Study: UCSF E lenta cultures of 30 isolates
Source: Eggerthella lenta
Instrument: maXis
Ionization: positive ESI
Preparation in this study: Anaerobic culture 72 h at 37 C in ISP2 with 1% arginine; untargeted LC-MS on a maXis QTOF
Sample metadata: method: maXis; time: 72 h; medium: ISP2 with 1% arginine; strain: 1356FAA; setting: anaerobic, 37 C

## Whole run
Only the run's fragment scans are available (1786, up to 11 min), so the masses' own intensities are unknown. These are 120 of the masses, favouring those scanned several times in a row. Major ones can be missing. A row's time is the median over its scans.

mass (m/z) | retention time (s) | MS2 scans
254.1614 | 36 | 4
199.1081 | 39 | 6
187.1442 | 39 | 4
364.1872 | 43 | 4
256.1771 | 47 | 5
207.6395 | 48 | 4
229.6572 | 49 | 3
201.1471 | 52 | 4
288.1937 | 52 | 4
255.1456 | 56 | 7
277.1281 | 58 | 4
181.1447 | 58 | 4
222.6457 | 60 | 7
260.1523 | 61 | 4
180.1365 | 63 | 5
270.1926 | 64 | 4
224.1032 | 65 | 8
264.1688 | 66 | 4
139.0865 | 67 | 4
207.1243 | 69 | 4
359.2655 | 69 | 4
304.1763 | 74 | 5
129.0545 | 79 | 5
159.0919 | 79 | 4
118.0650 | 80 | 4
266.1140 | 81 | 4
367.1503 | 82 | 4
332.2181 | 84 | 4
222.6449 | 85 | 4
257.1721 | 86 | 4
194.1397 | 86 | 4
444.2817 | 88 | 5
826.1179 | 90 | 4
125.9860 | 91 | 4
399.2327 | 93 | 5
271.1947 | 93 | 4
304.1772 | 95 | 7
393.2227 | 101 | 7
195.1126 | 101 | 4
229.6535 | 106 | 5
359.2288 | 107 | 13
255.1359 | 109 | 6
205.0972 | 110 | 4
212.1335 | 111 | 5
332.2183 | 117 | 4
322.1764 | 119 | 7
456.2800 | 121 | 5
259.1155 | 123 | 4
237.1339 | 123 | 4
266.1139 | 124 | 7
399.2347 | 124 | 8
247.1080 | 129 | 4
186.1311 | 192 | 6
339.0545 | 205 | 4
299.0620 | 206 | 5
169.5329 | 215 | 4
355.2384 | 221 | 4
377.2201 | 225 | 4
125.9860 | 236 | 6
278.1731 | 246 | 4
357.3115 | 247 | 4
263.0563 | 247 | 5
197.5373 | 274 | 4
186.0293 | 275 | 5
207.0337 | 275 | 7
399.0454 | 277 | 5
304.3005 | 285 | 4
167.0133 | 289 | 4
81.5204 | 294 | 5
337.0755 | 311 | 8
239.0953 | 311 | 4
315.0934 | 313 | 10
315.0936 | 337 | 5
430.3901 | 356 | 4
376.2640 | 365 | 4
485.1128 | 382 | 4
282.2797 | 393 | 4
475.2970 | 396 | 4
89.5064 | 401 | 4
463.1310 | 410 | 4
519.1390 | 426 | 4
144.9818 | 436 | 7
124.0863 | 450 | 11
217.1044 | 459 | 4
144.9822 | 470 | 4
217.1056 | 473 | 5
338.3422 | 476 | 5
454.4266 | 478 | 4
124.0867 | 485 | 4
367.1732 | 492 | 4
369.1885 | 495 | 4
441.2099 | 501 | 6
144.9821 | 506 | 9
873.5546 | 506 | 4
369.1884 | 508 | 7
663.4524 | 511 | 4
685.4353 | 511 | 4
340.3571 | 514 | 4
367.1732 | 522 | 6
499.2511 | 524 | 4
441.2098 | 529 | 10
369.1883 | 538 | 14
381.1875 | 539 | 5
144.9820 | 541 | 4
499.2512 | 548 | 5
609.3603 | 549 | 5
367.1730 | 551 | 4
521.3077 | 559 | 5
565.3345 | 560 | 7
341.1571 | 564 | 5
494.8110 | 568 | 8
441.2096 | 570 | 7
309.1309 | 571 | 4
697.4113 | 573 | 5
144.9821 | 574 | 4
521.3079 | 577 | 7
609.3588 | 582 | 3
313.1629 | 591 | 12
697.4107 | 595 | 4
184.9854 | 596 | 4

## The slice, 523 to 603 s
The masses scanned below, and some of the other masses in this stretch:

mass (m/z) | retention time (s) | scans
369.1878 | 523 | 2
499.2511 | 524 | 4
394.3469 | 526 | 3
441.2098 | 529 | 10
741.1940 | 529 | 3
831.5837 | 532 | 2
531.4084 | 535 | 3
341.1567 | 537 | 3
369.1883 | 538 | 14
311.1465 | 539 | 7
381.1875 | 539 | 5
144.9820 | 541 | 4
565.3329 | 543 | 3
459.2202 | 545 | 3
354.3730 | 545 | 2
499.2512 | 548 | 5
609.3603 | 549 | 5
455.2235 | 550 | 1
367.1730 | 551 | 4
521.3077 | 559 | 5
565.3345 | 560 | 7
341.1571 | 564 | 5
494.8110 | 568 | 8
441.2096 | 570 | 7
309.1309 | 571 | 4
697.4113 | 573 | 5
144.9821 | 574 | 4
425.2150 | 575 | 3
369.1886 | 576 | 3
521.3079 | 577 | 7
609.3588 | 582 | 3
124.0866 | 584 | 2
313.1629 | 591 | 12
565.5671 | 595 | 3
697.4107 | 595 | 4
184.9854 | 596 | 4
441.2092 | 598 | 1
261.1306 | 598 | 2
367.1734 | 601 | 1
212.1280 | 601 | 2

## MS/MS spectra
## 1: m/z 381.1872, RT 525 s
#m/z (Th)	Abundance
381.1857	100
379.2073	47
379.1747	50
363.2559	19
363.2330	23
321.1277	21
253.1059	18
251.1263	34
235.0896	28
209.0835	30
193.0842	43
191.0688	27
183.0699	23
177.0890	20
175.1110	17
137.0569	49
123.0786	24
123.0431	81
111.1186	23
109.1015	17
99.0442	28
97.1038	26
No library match. Formula: undetermined. Low-mass fragments fit 109.1015 C8H13+.

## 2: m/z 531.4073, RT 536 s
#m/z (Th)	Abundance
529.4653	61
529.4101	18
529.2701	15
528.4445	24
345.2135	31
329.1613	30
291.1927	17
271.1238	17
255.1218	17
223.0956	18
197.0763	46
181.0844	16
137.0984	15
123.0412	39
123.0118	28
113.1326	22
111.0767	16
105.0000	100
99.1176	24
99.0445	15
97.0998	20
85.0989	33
Ion formula probably C30H59O5S+.

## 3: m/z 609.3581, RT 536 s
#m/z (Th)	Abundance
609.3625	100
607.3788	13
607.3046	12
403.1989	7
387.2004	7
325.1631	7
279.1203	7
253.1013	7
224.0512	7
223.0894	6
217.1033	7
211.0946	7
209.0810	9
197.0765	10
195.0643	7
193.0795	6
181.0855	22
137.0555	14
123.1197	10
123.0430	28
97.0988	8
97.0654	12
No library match. Formula: undetermined. Low-mass fragments fit 97.0654 C6H9O+.

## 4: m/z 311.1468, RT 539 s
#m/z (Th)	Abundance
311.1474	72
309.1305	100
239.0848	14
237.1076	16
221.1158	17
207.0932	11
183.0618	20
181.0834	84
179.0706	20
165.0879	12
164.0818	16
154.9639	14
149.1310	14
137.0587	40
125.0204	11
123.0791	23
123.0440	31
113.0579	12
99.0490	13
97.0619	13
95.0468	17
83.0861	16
Ion formula probably C14H24NaO6+. A better scan would help confirm this.

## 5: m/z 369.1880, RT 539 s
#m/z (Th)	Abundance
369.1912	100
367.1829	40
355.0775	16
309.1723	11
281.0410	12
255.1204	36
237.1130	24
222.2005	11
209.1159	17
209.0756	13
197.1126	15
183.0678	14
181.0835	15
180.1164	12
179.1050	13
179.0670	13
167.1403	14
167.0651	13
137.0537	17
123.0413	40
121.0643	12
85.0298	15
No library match. Formula: undetermined.

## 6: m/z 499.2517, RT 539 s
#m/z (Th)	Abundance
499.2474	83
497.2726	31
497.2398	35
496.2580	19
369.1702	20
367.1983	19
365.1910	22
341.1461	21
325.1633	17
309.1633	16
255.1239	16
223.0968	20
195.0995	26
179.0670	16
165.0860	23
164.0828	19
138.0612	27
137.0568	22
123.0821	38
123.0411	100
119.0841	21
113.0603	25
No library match. Formula: undetermined. Low-mass fragments fit 113.0603 C6H9O2+.

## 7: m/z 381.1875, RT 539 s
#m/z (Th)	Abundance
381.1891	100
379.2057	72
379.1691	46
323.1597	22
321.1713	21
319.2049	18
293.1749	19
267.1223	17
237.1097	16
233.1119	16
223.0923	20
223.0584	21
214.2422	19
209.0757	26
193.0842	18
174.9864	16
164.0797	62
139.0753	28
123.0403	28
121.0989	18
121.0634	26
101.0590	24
Ion formula probably C18H30NaO7+. The call may need more than this one scan.

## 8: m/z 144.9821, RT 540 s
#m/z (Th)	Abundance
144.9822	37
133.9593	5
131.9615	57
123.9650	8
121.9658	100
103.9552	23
Reads as inorganic or metal-containing ion.

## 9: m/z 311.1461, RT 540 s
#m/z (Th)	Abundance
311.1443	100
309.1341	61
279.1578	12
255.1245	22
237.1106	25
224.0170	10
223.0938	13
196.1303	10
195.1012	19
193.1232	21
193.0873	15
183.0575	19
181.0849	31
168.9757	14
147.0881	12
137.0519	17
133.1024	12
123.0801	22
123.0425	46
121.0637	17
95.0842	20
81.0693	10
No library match. Formula: undetermined. Low-mass fragments fit 133.1024 C10H13+, 81.0693 C6H9+.

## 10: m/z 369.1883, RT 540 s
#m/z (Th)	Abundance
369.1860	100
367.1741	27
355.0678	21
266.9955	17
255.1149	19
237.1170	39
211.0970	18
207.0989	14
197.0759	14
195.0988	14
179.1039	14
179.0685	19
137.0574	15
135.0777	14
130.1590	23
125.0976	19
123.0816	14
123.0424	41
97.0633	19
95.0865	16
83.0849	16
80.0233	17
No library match. Formula: undetermined. Low-mass fragments fit 130.1590 C8H20N+, 123.0816 C8H11O+, 95.0865 C7H11+, 83.0849 C6H11+.

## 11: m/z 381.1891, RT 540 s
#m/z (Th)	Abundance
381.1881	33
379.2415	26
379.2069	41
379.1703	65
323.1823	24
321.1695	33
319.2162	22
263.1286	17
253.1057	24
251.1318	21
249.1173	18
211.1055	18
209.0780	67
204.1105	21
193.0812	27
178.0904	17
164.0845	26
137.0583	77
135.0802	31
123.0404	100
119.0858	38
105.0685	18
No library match. Formula: undetermined. Precursor loses C2H4O2 to 321.1695. Low-mass fragments fit 119.0858 C9H11+.

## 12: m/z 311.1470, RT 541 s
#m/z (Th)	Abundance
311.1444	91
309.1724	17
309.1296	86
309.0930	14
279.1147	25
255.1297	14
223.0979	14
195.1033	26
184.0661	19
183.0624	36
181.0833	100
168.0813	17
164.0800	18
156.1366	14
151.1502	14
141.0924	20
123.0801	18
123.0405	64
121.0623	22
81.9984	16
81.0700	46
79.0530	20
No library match. Formula: undetermined. Low-mass fragments fit 81.0700 C6H9+.

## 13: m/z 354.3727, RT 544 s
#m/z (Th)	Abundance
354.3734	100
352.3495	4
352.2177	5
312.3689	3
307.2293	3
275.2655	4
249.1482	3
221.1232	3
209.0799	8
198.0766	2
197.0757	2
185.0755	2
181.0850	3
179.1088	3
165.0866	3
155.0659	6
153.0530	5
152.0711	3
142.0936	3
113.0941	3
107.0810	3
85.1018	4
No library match. Formula: undetermined. Low-mass fragments fit 107.0810 C3H11N2O2+, 85.1018 C6H13+.

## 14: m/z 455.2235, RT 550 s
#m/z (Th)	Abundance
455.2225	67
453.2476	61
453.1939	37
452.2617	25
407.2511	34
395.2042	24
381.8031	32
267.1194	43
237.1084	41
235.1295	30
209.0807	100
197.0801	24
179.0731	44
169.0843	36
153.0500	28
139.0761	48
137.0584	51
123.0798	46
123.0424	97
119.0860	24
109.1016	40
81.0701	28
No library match. Formula: undetermined. Precursor loses C2H4O2 to 395.2042. Low-mass fragments fit 119.0860 C9H11+, 109.1016 C8H13+, 81.0701 C6H9+.

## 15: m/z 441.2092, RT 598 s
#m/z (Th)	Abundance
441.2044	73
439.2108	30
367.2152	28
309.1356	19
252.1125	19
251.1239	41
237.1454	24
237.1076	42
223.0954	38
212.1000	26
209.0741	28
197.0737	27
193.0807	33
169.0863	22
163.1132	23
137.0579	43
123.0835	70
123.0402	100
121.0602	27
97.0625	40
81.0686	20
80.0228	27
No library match. Formula: undetermined.

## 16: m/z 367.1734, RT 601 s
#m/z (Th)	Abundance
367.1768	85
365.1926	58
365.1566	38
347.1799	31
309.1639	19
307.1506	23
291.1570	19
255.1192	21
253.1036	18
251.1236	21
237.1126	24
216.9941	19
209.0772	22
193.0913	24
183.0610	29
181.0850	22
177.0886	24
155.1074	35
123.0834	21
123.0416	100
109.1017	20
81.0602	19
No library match. Formula: undetermined. Precursor loses C2H4O2 to 307.1506. Low-mass fragments fit 155.1074 C9H15O2+, 109.1017 C8H13+.

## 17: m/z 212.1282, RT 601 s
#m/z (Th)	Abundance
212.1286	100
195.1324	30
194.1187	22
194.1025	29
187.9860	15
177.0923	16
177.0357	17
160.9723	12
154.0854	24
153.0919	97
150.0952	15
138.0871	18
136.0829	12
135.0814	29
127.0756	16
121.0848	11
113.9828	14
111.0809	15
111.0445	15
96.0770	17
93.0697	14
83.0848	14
Ion formula C11H18NO3+; adduct and structure open.
Peak formulas, by exact mass: m/z 212.1286 precursor | m/z 194.1187 C11H16NO2+ (H2O lost) | m/z 177.0923 C11H13O2+ (H2O + NH3 lost) | m/z 153.0919 C9H13O2+ (C2H5NO lost) | m/z 135.0814 C9H11O+ (C2H7NO2 lost) | m/z 127.0756 C7H11O2+ (C4H7NO lost) | m/z 111.0809 C7H11O+ (C4H7NO2 lost) | m/z 111.0445 C6H7O2+ (C5H11NO lost) | m/z 93.0697 C7H9+ (C4H9NO3 lost) | m/z 83.0848 C6H11+ (C5H7NO3 lost)

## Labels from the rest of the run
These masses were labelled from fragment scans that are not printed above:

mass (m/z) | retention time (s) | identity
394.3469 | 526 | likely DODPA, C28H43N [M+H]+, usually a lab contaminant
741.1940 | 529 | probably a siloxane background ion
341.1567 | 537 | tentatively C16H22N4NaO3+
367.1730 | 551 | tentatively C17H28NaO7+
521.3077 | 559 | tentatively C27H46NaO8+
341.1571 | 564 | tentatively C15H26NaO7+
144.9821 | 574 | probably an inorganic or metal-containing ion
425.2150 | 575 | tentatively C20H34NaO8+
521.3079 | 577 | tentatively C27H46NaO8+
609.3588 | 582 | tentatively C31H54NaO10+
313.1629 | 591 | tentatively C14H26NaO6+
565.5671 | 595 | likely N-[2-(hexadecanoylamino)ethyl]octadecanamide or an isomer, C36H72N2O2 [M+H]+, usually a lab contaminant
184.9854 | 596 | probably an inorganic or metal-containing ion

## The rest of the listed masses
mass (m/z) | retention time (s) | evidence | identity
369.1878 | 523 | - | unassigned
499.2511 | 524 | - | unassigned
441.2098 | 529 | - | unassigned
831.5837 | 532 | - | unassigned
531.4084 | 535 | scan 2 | tentatively C30H59O5S+
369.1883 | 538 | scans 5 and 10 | unassigned
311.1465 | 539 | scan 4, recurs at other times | tentatively C14H24NaO6+ (perhaps background, or a peak's tail)
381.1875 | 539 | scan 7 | tentatively C18H30NaO7+
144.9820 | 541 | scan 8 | probably an inorganic or metal-containing ion
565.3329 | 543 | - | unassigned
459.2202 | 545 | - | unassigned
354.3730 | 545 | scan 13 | unassigned
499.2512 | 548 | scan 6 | unassigned
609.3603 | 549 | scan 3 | unassigned
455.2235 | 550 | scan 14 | unassigned
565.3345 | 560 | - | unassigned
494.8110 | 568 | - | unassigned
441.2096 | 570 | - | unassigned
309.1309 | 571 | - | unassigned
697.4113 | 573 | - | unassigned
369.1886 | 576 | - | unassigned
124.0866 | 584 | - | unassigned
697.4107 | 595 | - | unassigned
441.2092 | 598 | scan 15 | unassigned
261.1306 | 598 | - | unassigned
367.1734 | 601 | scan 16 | unassigned
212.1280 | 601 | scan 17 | C11H18NO3+